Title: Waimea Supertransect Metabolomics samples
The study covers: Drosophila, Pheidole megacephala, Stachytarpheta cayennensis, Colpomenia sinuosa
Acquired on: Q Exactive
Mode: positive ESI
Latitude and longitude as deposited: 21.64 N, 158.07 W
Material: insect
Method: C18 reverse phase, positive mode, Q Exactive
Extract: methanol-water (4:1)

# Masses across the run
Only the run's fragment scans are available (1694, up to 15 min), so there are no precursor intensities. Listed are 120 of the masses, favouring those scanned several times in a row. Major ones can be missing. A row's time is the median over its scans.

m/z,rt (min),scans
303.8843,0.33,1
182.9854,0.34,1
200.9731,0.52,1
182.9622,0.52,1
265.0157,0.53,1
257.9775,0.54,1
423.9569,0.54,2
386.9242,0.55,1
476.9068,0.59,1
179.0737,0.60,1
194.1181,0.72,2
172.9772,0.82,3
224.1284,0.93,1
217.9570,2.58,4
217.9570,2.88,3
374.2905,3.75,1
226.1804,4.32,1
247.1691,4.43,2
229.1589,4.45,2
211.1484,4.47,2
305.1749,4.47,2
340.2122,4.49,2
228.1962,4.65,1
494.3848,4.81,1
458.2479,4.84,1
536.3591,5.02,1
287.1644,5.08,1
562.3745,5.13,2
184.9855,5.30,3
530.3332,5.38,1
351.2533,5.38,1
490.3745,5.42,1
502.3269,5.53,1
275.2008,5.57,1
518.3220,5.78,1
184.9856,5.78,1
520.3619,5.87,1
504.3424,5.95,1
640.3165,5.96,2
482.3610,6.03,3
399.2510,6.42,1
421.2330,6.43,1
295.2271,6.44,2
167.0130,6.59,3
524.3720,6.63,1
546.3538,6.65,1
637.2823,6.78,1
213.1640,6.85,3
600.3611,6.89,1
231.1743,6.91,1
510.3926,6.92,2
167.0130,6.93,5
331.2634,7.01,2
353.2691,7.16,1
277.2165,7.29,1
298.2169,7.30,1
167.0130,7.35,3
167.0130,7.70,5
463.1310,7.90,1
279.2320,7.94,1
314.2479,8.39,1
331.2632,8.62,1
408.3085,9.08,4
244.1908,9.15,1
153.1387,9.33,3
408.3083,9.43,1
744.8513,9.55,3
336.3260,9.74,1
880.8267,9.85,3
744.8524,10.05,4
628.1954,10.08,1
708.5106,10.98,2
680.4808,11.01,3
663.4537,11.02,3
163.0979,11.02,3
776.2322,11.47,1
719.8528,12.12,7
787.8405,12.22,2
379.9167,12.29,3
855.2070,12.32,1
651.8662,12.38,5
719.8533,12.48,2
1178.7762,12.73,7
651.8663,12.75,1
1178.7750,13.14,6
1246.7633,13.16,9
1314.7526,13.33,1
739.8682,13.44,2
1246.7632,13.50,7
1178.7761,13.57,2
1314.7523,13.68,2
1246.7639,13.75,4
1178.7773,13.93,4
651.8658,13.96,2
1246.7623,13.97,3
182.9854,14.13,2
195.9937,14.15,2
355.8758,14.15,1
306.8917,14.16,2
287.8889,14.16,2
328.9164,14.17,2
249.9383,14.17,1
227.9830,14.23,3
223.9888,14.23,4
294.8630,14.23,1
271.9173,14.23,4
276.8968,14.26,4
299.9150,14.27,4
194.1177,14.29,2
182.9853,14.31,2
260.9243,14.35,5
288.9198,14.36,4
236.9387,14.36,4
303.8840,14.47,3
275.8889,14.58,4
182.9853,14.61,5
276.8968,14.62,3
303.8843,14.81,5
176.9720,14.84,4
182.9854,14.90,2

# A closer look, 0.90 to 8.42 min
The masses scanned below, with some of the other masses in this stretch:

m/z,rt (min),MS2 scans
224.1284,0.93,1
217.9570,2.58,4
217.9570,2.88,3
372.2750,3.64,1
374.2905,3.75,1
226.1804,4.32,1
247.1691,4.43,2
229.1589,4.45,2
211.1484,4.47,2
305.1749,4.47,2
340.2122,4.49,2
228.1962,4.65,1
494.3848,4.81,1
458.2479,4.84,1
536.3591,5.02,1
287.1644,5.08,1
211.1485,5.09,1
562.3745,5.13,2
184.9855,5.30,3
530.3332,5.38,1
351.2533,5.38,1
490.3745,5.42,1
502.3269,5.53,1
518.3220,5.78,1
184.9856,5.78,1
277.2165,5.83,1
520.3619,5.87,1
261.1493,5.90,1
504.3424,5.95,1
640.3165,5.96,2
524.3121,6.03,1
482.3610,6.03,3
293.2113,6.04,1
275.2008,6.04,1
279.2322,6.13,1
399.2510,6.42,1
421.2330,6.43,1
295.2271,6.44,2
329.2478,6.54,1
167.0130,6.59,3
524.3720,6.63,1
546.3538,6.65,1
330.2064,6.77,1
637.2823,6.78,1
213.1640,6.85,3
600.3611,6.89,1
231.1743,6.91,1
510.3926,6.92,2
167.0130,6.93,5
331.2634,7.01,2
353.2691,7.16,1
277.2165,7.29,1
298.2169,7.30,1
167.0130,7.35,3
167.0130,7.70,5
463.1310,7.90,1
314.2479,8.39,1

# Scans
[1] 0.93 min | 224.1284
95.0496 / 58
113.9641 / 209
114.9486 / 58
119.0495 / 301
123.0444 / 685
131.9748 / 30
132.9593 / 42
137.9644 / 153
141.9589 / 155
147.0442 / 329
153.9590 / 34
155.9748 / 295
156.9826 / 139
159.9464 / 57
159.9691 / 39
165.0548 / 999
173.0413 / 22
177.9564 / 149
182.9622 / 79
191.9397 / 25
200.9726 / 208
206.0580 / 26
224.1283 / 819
Ion formula C12H18NO3+; adduct and structure open. (p = 0.95).
Assigned peaks:
- 224.1283: C12H18NO3+ precursor
- 165.0548: C9H9O3+
- 147.0442: C9H7O2+
- 123.0444: C7H7O2+
- 119.0495: C8H7O+
- 95.0496: C6H7O+

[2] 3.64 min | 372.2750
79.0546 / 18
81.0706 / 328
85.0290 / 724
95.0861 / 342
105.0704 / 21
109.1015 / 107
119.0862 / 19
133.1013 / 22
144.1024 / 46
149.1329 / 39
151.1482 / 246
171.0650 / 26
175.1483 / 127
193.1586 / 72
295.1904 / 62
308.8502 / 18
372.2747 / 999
Lipid: CAR 13:1;O (C20H37NO5, [M+H]+). The places of the oxygens and of any double bond are not determined.
Assigned peaks:
- 372.2747: C20H38NO5+ precursor
- 193.1586: C13H21O+
- 175.1483: C13H19+
- 151.1482: C11H19+
- 149.1329: C11H17+
- 144.1024: C7H14NO2+
- 109.1015: C8H13+
- 95.0861: C7H11+
- 85.0290: C4H5O2+
- 81.0706: C6H9+

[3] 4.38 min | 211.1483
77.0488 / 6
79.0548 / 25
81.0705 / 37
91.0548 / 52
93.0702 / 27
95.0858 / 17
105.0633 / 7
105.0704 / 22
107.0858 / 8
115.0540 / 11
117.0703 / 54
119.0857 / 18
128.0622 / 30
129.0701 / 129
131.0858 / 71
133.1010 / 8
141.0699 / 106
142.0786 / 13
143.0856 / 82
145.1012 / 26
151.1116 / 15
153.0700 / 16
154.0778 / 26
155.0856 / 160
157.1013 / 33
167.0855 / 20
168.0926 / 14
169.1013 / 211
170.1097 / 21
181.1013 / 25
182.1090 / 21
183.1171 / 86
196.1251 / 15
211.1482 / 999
Ion formula C16H19+; adduct and structure open. (p = 0.99).
Assigned peaks:
- 211.1482: C16H19+ precursor
- 183.1171: C14H15+
- 182.1090: C14H14+•
- 181.1013: C14H13+
- 169.1013: C13H13+
- 167.0855: C13H11+
- 157.1013: C12H13+
- 155.0856: C12H11+
- 154.0778: C12H10+•
- 153.0700: C12H9+
- 145.1012: C11H13+
- 143.0856: C11H11+
- 141.0699: C11H9+
- 131.0858: C10H11+
- 129.0701: C10H9+
- 128.0622: C10H8+•
- 119.0857: C9H11+
- 117.0703: C9H9+
- 115.0540: C9H7+
- 105.0704: C8H9+
- 95.0858: C7H11+
- 93.0702: C7H9+
- 91.0548: C7H7+
- 81.0705: C6H9+
- 79.0548: C6H7+

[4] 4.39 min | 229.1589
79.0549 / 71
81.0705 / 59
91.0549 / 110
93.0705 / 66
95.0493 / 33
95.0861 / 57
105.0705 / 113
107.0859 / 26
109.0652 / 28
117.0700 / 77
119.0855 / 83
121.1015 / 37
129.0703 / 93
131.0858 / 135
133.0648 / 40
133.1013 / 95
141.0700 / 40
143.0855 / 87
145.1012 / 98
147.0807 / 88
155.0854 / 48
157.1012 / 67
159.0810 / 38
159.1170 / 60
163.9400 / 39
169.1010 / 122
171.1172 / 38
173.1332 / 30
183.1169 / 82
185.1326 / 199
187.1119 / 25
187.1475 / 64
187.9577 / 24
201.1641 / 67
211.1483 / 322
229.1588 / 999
Ion formula C16H21O+; adduct and structure open. (p = 1.00).
Assigned peaks:
- 229.1588: C16H21O+ precursor
- 211.1483: C16H19+
- 201.1641: C15H21+
- 187.1119: C13H15O+
- 185.1326: C14H17+
- 183.1169: C14H15+
- 173.1332: C13H17+
- 171.1172: C13H15+
- 169.1010: C13H13+
- 159.1170: C12H15+
- 159.0810: C11H11O+
- 157.1012: C12H13+
- 155.0854: C12H11+
- 147.0807: C10H11O+
- 145.1012: C11H13+
- 143.0855: C11H11+
- 141.0700: C11H9+
- 133.1013: C10H13+
- 133.0648: C9H9O+
- 131.0858: C10H11+
- 129.0703: C10H9+
- 121.1015: C9H13+
- 119.0855: C9H11+
- 117.0700: C9H9+
- 109.0652: C7H9O+
- 107.0859: C8H11+
- 105.0705: C8H9+
- 95.0861: C7H11+
- 95.0493: C6H7O+
- 93.0705: C7H9+
- 91.0549: C7H7+
- 81.0705: C6H9+
- 79.0549: C6H7+

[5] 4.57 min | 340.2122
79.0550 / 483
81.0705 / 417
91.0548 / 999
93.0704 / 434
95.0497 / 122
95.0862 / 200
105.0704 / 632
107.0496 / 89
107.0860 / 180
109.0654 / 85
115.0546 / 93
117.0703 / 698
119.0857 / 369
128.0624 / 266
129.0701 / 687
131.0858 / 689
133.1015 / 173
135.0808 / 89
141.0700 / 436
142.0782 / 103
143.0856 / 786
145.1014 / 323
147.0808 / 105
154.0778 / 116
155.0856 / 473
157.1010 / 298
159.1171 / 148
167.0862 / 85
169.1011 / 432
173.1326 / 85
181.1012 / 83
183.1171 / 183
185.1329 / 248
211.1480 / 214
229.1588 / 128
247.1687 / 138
Likely formula C18H26O5 ([M+NH4]+, ion C18H30NO5+). (p = 0.95).
Assigned peaks:
- 229.1588: C16H21O+
- 211.1480: C16H19+
- 185.1329: C14H17+
- 183.1171: C14H15+
- 181.1012: C14H13+
- 173.1326: C13H17+
- 169.1011: C13H13+
- 167.0862: C13H11+
- 159.1171: C12H15+
- 157.1010: C12H13+
- 155.0856: C12H11+
- 154.0778: C12H10+•
- 147.0808: C10H11O+
- 145.1014: C11H13+
- 143.0856: C11H11+
- 142.0782: C11H10+•
- 141.0700: C11H9+
- 135.0808: C9H11O+
- 133.1015: C10H13+
- 131.0858: C10H11+
- 129.0701: C10H9+
- 128.0624: C10H8+•
- 119.0857: C9H11+
- 117.0703: C9H9+
- 115.0546: C9H7+
- 109.0654: C7H9O+
- 107.0860: C8H11+
- 107.0496: C7H7O+
- 105.0704: C8H9+
- 95.0862: C7H11+
- 95.0497: C6H7O+
- 93.0704: C7H9+
- 91.0548: C7H7+
- 81.0705: C6H9+
- 79.0550: C6H7+

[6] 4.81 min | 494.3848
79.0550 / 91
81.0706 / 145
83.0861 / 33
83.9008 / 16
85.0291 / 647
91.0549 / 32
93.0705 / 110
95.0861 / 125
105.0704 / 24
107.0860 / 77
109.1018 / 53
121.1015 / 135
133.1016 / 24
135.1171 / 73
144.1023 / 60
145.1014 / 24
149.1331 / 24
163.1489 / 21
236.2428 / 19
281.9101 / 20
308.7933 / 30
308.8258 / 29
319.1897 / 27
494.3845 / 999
CAR 22:3;O, C29H51NO5, [M+H]+; acylcarnitine by its class-specific fragments. Only the carbons, unsaturation and extra oxygens of the chain are known.
Assigned peaks:
- 494.3845: C29H52NO5+ precursor
- 144.1023: C7H14NO2+
- 135.1171: C10H15+
- 121.1015: C9H13+
- 109.1018: C8H13+
- 107.0860: C8H11+
- 95.0861: C7H11+
- 93.0705: C7H9+
- 91.0549: C7H7+
- 85.0291: C4H5O2+
- 83.0861: C6H11+
- 81.0706: C6H9+
- 79.0550: C6H7+

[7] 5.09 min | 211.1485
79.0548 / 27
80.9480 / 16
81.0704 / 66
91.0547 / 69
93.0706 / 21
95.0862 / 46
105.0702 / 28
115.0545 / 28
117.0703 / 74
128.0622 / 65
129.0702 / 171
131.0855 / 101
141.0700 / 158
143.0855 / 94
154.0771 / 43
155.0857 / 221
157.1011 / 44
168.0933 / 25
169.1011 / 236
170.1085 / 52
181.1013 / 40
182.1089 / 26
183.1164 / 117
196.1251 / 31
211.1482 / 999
Ion formula C16H19+; adduct and structure open. (p = 0.99).
Assigned peaks:
- 211.1482: C16H19+ precursor
- 196.1251: C15H16+•
- 182.1089: C14H14+•
- 181.1013: C14H13+
- 169.1011: C13H13+
- 168.0933: C13H12+•
- 157.1011: C12H13+
- 155.0857: C12H11+
- 143.0855: C11H11+
- 141.0700: C11H9+
- 131.0855: C10H11+
- 129.0702: C10H9+
- 128.0622: C10H8+•
- 117.0703: C9H9+
- 115.0545: C9H7+
- 105.0702: C8H9+
- 95.0862: C7H11+
- 93.0706: C7H9+
- 91.0547: C7H7+
- 81.0704: C6H9+
- 79.0548: C6H7+

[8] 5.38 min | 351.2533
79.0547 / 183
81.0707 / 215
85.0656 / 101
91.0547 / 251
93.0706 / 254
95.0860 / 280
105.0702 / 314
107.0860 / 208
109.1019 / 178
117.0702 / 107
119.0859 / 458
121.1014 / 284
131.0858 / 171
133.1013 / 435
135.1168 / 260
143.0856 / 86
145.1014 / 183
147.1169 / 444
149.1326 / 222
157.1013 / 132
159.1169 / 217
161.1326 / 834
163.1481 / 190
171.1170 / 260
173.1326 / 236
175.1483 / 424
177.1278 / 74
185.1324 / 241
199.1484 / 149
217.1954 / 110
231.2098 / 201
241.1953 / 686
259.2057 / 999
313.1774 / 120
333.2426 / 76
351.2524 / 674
Ion formula C21H35O4+; adduct and structure open. (p = 1.00).
Assigned peaks:
- 351.2524: C21H35O4+ precursor
- 333.2426: C21H33O3+
- 259.2057: C18H27O+
- 241.1953: C18H25+
- 217.1954: C16H25+
- 185.1324: C14H17+
- 177.1278: C12H17O+
- 175.1483: C13H19+
- 173.1326: C13H17+
- 171.1170: C13H15+
- 163.1481: C12H19+
- 161.1326: C12H17+
- 159.1169: C12H15+
- 157.1013: C12H13+
- 149.1326: C11H17+
- 147.1169: C11H15+
- 145.1014: C11H13+
- 143.0856: C11H11+
- 135.1168: C10H15+
- 133.1013: C10H13+
- 131.0858: C10H11+
- 121.1014: C9H13+
- 119.0859: C9H11+
- 117.0702: C9H9+
- 109.1019: C8H13+
- 107.0860: C8H11+
- 105.0702: C8H9+
- 95.0860: C7H11+
- 93.0706: C7H9+
- 91.0547: C7H7+
- 85.0656: C5H9O+
- 81.0707: C6H9+
- 79.0547: C6H7+

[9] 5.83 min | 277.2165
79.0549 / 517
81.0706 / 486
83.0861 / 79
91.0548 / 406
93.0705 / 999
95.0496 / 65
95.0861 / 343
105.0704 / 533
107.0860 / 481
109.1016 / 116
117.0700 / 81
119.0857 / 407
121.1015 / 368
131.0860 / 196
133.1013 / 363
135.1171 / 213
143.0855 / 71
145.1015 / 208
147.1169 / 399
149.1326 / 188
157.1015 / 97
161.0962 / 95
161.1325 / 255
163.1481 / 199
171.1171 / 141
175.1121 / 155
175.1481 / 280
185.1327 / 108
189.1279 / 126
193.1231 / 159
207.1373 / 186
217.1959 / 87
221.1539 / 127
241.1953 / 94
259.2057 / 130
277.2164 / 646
Ion formula C18H29O2+; adduct and structure open. (p = 1.00).
Assigned peaks:
- 277.2164: C18H29O2+ precursor
- 259.2057: C18H27O+
- 241.1953: C18H25+
- 221.1539: C14H21O2+
- 217.1959: C16H25+
- 193.1231: C12H17O2+
- 189.1279: C13H17O+
- 175.1481: C13H19+
- 175.1121: C12H15O+
- 163.1481: C12H19+
- 161.1325: C12H17+
- 161.0962: C11H13O+
- 149.1326: C11H17+
- 147.1169: C11H15+
- 145.1015: C11H13+
- 143.0855: C11H11+
- 135.1171: C10H15+
- 133.1013: C10H13+
- 131.0860: C10H11+
- 121.1015: C9H13+
- 119.0857: C9H11+
- 117.0700: C9H9+
- 109.1016: C8H13+
- 107.0860: C8H11+
- 105.0704: C8H9+
- 95.0861: C7H11+
- 95.0496: C6H7O+
- 93.0705: C7H9+
- 91.0548: C7H7+
- 83.0861: C6H11+
- 81.0706: C6H9+
- 79.0549: C6H7+

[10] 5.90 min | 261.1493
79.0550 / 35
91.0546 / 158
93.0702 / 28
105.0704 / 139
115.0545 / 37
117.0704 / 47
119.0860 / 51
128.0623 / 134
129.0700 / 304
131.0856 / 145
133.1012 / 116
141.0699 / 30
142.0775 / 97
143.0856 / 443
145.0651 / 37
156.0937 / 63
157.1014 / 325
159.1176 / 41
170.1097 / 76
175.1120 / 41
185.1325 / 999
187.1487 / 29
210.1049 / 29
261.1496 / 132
Ion formula C16H21O3+; adduct and structure open. (p = 0.99).
Assigned peaks:
- 261.1496: C16H21O3+ precursor
- 185.1325: C14H17+
- 175.1120: C12H15O+
- 159.1176: C12H15+
- 157.1014: C12H13+
- 143.0856: C11H11+
- 133.1012: C10H13+
- 131.0856: C10H11+
- 129.0700: C10H9+
- 128.0623: C10H8+•
- 119.0860: C9H11+
- 117.0704: C9H9+
- 105.0704: C8H9+
- 91.0546: C7H7+

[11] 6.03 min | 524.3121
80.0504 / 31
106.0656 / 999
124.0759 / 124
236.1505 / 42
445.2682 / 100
Ion formula C26H48NNaO6P+; adduct and structure open. This ion alone may not settle the call. (p = 0.94).
Assigned peaks:
- 124.0759: C7H10NO+
- 106.0656: C7H8N+

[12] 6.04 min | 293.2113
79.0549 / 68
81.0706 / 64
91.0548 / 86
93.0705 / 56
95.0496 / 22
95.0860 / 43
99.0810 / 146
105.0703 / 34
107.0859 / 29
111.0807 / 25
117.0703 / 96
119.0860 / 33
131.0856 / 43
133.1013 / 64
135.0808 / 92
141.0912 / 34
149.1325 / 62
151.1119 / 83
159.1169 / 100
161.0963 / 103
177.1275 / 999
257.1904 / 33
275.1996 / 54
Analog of FA 18:3;O; mass difference -2.0157, -H2. Formula C18H28O3, [M+H]+. The link is tentative.
Assigned peaks:
- 177.1275: C12H17O+
- 161.0963: C11H13O+
- 159.1169: C12H15+
- 151.1119: C10H15O+
- 149.1325: C11H17+
- 141.0912: C8H13O2+
- 135.0808: C9H11O+
- 133.1013: C10H13+
- 131.0856: C10H11+
- 119.0860: C9H11+
- 117.0703: C9H9+
- 107.0859: C8H11+
- 105.0703: C8H9+
- 99.0810: C6H11O+
- 95.0860: C7H11+
- 95.0496: C6H7O+
- 93.0705: C7H9+
- 91.0548: C7H7+
- 81.0706: C6H9+
- 79.0549: C6H7+

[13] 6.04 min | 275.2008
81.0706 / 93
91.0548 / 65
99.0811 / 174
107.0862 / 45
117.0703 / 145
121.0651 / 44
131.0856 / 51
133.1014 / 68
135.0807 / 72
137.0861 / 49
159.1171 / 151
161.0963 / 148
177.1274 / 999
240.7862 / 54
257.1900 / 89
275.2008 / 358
Comes out with scan 12, and together they fit one molecule, C18H28O3, as [M+H]+ there and [M+H-H2O]+ here. So this ion is probably C18H27O2+.
Assigned peaks:
- 275.2008: C18H27O2+ precursor
- 257.1900: C18H25O+
- 177.1274: C12H17O+
- 161.0963: C11H13O+
- 159.1171: C12H15+
- 135.0807: C9H11O+
- 133.1014: C10H13+
- 131.0856: C10H11+
- 121.0651: C8H9O+
- 117.0703: C9H9+
- 107.0862: C8H11+
- 99.0811: C6H11O+
- 91.0548: C7H7+
- 81.0706: C6H9+

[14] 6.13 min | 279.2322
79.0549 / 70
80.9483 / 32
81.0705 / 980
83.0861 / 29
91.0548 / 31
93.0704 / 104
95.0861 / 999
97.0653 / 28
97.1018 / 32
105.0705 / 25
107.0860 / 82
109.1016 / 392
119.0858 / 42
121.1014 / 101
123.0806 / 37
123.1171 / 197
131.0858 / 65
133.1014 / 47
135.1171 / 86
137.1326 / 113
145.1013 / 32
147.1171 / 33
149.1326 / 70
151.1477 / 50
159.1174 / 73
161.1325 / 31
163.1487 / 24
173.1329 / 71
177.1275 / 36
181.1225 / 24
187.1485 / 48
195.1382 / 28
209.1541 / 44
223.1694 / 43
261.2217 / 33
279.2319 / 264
FA 18:3, C18H30O2, [M+H]+ (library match). Double-bond position and branching are not determined.
Assigned peaks:
- 279.2319: C18H31O2+ precursor
- 261.2217: C18H29O+
- 223.1694: C14H23O2+
- 209.1541: C13H21O2+
- 195.1382: C12H19O2+
- 181.1225: C11H17O2+
- 177.1275: C12H17O+
- 163.1487: C12H19+
- 161.1325: C12H17+
- 151.1477: C11H19+
- 149.1326: C11H17+
- 147.1171: C11H15+
- 145.1013: C11H13+
- 137.1326: C10H17+
- 135.1171: C10H15+
- 133.1014: C10H13+
- 131.0858: C10H11+
- 123.1171: C9H15+
- 123.0806: C8H11O+
- 121.1014: C9H13+
- 119.0858: C9H11+
- 109.1016: C8H13+
- 107.0860: C8H11+
- 105.0705: C8H9+
- 97.1018: C7H13+
- 97.0653: C6H9O+
- 95.0861: C7H11+
- 93.0704: C7H9+
- 91.0548: C7H7+
- 83.0861: C6H11+
- 81.0705: C6H9+
- 79.0549: C6H7+

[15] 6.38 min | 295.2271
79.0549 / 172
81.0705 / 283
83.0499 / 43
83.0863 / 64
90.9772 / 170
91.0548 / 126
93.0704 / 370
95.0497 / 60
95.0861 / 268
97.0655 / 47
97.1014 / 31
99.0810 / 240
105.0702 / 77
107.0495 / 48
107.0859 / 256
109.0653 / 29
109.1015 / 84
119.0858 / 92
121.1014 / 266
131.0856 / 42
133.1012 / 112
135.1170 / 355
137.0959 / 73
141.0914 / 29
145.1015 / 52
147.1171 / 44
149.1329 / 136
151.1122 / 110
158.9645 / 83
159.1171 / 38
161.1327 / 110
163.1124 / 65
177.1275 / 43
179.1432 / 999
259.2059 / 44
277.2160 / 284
Likely formula C18H30O3 ([M+H]+, ion C18H31O3+). (p = 0.93).
Assigned peaks:
- 259.2059: C18H27O+
- 179.1432: C12H19O+
- 177.1275: C12H17O+
- 163.1124: C11H15O+
- 161.1327: C12H17+
- 151.1122: C10H15O+
- 149.1329: C11H17+
- 147.1171: C11H15+
- 145.1015: C11H13+
- 137.0959: C9H13O+
- 135.1170: C10H15+
- 133.1012: C10H13+
- 131.0856: C10H11+
- 121.1014: C9H13+
- 119.0858: C9H11+
- 109.1015: C8H13+
- 107.0859: C8H11+
- 107.0495: C7H7O+
- 105.0702: C8H9+
- 99.0810: C6H11O+
- 97.0655: C6H9O+
- 95.0861: C7H11+
- 95.0497: C6H7O+
- 93.0704: C7H9+
- 91.0548: C7H7+
- 83.0863: C6H11+
- 83.0499: C5H7O+
- 81.0705: C6H9+
- 79.0549: C6H7+

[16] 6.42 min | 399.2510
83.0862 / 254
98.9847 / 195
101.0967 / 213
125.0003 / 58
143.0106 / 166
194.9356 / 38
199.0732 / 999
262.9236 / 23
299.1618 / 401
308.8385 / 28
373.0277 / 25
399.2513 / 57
[M+H]+ of Tri(butoxyethyl)phosphate (C18H39O7P); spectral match. CCCCOCCOP(=O)(OCCOCCCC)OCCOCCCC.
Assigned peaks:
- 399.2513: C18H40O7P+ precursor
- 199.0732: C6H16O5P+
- 143.0106: C2H8O5P+
- 125.0003: C2H6O4P+
- 101.0967: C6H13O+
- 98.9847: H4O4P+
- 83.0862: C6H11+

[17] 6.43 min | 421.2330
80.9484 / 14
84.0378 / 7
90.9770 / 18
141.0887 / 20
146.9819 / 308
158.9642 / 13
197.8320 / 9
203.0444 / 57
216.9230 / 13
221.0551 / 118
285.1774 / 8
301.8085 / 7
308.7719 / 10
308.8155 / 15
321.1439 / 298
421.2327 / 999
Comes out with scan 16, and the two masses fit one molecule, C18H39O7P, as [M+H]+ there and [M+Na]+ here. That would make the ion C18H39NaO7P+.
Chance of each structure for C18H39O7P [M+Na]+:
- 0.17 Tri(butoxyethyl)phosphate, CCCCOCCOP(=O)(OCCOCCCC)OCCOCCCC
- 0.83 none of these
Assigned peaks:
- 421.2327: C18H39NaO7P+ precursor
- 221.0551: C6H15NaO5P+
- 203.0444: C6H13NaO4P+
- 146.9819: C2H5NaO4P+
- 141.0887: C6H14NaO2+

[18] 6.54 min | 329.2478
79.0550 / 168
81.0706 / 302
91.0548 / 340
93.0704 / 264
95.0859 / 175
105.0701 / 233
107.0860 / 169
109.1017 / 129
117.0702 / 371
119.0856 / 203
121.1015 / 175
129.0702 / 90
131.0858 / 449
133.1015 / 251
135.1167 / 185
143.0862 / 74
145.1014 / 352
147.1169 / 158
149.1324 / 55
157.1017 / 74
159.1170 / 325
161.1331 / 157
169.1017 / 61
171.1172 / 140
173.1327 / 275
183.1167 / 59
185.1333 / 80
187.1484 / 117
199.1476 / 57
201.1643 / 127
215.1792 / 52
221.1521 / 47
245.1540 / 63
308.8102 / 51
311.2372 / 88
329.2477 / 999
Ion formula C22H33O2+; adduct and structure open. (p = 1.00).
Assigned peaks:
- 329.2477: C22H33O2+ precursor
- 311.2372: C22H31O+
- 245.1540: C16H21O2+
- 215.1792: C16H23+
- 201.1643: C15H21+
- 187.1484: C14H19+
- 185.1333: C14H17+
- 183.1167: C14H15+
- 173.1327: C13H17+
- 171.1172: C13H15+
- 169.1017: C13H13+
- 161.1331: C12H17+
- 159.1170: C12H15+
- 157.1017: C12H13+
- 149.1324: C11H17+
- 147.1169: C11H15+
- 145.1014: C11H13+
- 143.0862: C11H11+
- 135.1167: C10H15+
- 133.1015: C10H13+
- 131.0858: C10H11+
- 129.0702: C10H9+
- 121.1015: C9H13+
- 119.0856: C9H11+
- 117.0702: C9H9+
- 109.1017: C8H13+
- 107.0860: C8H11+
- 105.0701: C8H9+
- 95.0859: C7H11+
- 93.0704: C7H9+
- 91.0548: C7H7+
- 81.0706: C6H9+
- 79.0550: C6H7+

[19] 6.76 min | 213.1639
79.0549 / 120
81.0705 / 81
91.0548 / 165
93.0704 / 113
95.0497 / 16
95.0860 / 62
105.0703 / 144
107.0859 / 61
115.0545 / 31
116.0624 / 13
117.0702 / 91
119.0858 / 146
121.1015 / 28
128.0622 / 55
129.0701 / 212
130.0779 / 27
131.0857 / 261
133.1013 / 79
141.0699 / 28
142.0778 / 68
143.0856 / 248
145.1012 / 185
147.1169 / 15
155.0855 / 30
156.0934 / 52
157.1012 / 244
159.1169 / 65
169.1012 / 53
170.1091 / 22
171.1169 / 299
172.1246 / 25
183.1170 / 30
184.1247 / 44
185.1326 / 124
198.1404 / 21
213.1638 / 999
Ion formula C16H21+; adduct and structure open. (p = 1.00).
Assigned peaks:
- 213.1638: C16H21+ precursor
- 185.1326: C14H17+
- 184.1247: C14H16+•
- 183.1170: C14H15+
- 171.1169: C13H15+
- 169.1012: C13H13+
- 159.1169: C12H15+
- 157.1012: C12H13+
- 156.0934: C12H12+•
- 155.0855: C12H11+
- 147.1169: C11H15+
- 145.1012: C11H13+
- 143.0856: C11H11+
- 142.0778: C11H10+•
- 141.0699: C11H9+
- 133.1013: C10H13+
- 131.0857: C10H11+
- 129.0701: C10H9+
- 128.0622: C10H8+•
- 121.1015: C9H13+
- 119.0858: C9H11+
- 117.0702: C9H9+
- 115.0545: C9H7+
- 107.0859: C8H11+
- 105.0703: C8H9+
- 95.0860: C7H11+
- 93.0704: C7H9+
- 91.0548: C7H7+
- 81.0705: C6H9+
- 79.0549: C6H7+

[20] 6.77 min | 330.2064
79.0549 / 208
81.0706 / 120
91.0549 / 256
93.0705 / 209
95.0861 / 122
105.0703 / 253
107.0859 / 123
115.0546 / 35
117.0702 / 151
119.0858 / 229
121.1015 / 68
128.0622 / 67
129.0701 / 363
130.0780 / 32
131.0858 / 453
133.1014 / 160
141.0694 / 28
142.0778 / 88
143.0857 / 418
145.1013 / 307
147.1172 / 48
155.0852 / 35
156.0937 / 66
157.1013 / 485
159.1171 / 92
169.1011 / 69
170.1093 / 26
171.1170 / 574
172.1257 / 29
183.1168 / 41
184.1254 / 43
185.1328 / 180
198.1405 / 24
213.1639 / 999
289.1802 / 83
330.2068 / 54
Ion formula C20H28NO3+; adduct and structure open. (p = 0.92).
Assigned peaks:
- 330.2068: C20H28NO3+ precursor
- 289.1802: C18H25O3+
- 213.1639: C16H21+
- 185.1328: C14H17+
- 183.1168: C14H15+
- 171.1170: C13H15+
- 169.1011: C13H13+
- 159.1171: C12H15+
- 157.1013: C12H13+
- 147.1172: C11H15+
- 145.1013: C11H13+
- 143.0857: C11H11+
- 133.1014: C10H13+
- 131.0858: C10H11+
- 129.0701: C10H9+
- 121.1015: C9H13+
- 119.0858: C9H11+
- 117.0702: C9H9+
- 107.0859: C8H11+
- 105.0703: C8H9+
- 95.0861: C7H11+
- 93.0705: C7H9+
- 91.0549: C7H7+
- 81.0706: C6H9+
- 79.0549: C6H7+

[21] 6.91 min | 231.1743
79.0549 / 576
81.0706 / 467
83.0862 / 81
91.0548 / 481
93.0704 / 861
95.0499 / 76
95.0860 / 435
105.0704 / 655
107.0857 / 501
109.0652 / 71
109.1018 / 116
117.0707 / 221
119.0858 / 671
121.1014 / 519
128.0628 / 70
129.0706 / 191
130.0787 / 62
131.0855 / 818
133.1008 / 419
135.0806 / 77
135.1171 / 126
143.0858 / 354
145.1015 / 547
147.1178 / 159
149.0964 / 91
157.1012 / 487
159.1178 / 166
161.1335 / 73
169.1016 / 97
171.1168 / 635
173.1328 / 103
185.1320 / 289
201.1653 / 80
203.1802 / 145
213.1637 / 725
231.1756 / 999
Ion formula C16H23O+; adduct and structure open. (p = 1.00).
Assigned peaks:
- 231.1756: C16H23O+ precursor
- 213.1637: C16H21+
- 203.1802: C15H23+
- 201.1653: C15H21+
- 173.1328: C13H17+
- 171.1168: C13H15+
- 169.1016: C13H13+
- 161.1335: C12H17+
- 159.1178: C12H15+
- 157.1012: C12H13+
- 149.0964: C10H13O+
- 147.1178: C11H15+
- 145.1015: C11H13+
- 143.0858: C11H11+
- 135.1171: C10H15+
- 135.0806: C9H11O+
- 133.1008: C10H13+
- 131.0855: C10H11+
- 129.0706: C10H9+
- 121.1014: C9H13+
- 119.0858: C9H11+
- 117.0707: C9H9+
- 109.1018: C8H13+
- 109.0652: C7H9O+
- 107.0857: C8H11+
- 105.0704: C8H9+
- 95.0860: C7H11+
- 95.0499: C6H7O+
- 93.0704: C7H9+
- 91.0548: C7H7+
- 83.0862: C6H11+
- 81.0706: C6H9+
- 79.0549: C6H7+

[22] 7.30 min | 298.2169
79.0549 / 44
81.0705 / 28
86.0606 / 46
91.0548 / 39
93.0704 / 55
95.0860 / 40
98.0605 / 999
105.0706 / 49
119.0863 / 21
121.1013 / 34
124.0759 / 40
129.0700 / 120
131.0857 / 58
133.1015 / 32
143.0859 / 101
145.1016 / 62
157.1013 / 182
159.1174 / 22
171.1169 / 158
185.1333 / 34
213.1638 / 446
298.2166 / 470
Ion formula C20H28NO+; adduct and structure open. (p = 0.99).
Assigned peaks:
- 298.2166: C20H28NO+ precursor
- 213.1638: C16H21+
- 171.1169: C13H15+
- 157.1013: C12H13+
- 145.1016: C11H13+
- 143.0859: C11H11+
- 131.0857: C10H11+
- 129.0700: C10H9+
- 124.0759: C7H10NO+
- 105.0706: C8H9+
- 98.0605: C5H8NO+
- 93.0704: C7H9+
- 86.0606: C4H8NO+
- 79.0549: C6H7+

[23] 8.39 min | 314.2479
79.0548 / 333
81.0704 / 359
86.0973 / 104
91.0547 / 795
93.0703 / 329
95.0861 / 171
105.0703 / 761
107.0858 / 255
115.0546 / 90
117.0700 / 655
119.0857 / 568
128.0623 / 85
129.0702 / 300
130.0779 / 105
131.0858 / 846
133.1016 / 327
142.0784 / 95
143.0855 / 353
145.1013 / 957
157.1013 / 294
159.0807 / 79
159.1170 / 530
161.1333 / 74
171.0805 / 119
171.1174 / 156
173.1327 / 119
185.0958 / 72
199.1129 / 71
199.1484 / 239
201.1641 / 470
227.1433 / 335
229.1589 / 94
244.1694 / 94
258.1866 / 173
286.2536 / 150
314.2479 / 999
Ion formula C21H32NO+; adduct and structure open. (p = 0.97).
Assigned peaks:
- 314.2479: C21H32NO+ precursor
- 286.2536: C20H32N+
- 258.1866: C17H24NO+
- 229.1589: C16H21O+
- 227.1433: C16H19O+
- 201.1641: C15H21+
- 199.1484: C15H19+
- 199.1129: C14H15O+
- 185.0958: C13H13O+
- 173.1327: C13H17+
- 171.1174: C13H15+
- 171.0805: C12H11O+
- 161.1333: C12H17+
- 159.1170: C12H15+
- 159.0807: C11H11O+
- 157.1013: C12H13+
- 145.1013: C11H13+
- 143.0855: C11H11+
- 133.1016: C10H13+
- 131.0858: C10H11+
- 130.0779: C10H10+•
- 129.0702: C10H9+
- 119.0857: C9H11+
- 117.0700: C9H9+
- 115.0546: C9H7+
- 107.0858: C8H11+
- 105.0703: C8H9+
- 95.0861: C7H11+
- 93.0703: C7H9+
- 91.0547: C7H7+
- 86.0973: C5H12N+
- 81.0704: C6H9+
- 79.0548: C6H7+

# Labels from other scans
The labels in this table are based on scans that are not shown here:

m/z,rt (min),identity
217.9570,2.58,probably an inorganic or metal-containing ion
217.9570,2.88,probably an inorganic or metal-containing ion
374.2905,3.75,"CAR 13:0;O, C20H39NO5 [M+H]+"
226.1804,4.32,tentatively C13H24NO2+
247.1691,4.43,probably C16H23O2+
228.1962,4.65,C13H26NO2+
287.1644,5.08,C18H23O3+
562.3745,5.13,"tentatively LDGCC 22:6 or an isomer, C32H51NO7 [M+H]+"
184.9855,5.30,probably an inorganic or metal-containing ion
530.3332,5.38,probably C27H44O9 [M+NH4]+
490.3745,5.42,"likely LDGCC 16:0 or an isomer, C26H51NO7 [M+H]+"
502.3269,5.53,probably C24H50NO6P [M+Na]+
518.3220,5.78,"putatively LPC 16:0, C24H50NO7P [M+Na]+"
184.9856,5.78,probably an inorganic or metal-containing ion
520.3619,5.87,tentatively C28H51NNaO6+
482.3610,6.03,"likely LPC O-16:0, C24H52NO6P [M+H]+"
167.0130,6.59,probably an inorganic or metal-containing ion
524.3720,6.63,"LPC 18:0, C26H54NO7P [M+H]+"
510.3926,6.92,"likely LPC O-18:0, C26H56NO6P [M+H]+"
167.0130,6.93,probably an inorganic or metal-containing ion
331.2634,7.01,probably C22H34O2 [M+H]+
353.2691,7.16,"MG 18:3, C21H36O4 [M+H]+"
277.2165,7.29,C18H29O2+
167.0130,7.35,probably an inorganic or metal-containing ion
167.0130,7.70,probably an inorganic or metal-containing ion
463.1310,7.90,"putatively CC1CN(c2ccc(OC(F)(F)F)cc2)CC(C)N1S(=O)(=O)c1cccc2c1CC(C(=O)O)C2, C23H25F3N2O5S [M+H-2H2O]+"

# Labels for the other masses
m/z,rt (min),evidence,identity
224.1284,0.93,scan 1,C12H18NO3+
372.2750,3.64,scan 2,"CAR 13:1;O, C20H37NO5 [M+H]+"
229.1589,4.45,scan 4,C16H21O+
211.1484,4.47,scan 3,C16H19+
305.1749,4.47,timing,probably [M+H-H2O]+ of the molecule that gives 340.2122 (C18H26O5)
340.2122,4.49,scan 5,probably C18H26O5 [M+NH4]+
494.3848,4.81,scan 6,"CAR 22:3;O, C29H51NO5 [M+H]+"
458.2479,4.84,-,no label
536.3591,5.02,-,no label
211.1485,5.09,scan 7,C16H19+
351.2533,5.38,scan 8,C21H35O4+
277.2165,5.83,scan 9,C18H29O2+
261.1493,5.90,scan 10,C16H21O3+
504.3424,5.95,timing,probably [M+Na]+ of the molecule that gives 482.3610 (likely LPC O-16:0)
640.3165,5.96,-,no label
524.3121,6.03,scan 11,probably C26H48NNaO6P+
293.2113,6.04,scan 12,probably C18H28O3 [M+H]+
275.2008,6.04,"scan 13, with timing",probably [M+H-H2O]+ of the molecule that gives 293.2113 (C18H28O3)
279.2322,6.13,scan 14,"putatively FA 18:3, C18H30O2 [M+H]+"
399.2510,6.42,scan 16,"putatively Tri(butoxyethyl)phosphate, C18H39O7P [M+H]+, usually a lab contaminant"
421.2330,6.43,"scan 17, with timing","probably [M+Na]+ of the molecule that gives 399.2510 (putatively Tri(butoxyethyl)phosphate), usually a lab contaminant"
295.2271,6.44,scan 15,probably C18H30O3 [M+H]+
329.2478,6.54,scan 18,C22H33O2+
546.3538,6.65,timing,probably [M+Na]+ of the molecule that gives 524.3720 (LPC 18:0)
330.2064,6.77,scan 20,C20H28NO3+
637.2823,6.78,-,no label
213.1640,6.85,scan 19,C16H21+
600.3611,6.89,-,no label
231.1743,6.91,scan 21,C16H23O+
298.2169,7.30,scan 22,C20H28NO+
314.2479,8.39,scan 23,C21H32NO+

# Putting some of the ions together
- At 4.49 min, 2 masses probably come from one molecule, C18H26O5: 340.2122 [M+NH4]+ and 305.1749 [M+H-H2O]+.
- At 6.03 min, 2 masses probably come from one molecule, likely LPC O-16:0 (C24H52NO6P): 482.3610 [M+H]+ and 504.3424 [M+Na]+.
- At 6.04 min, 2 masses probably come from one molecule, C18H28O3: 293.2113 [M+H]+ and 275.2008 [M+H-H2O]+.
- At 6.42 min, 2 masses probably come from one molecule, putatively Tri(butoxyethyl)phosphate (C18H39O7P), usually a lab contaminant: 399.2510 [M+H]+ and 421.2330 [M+Na]+.
- At 6.63 min, 2 masses probably come from one molecule, LPC 18:0 (C26H54NO7P): 524.3720 [M+H]+ and 546.3538 [M+Na]+.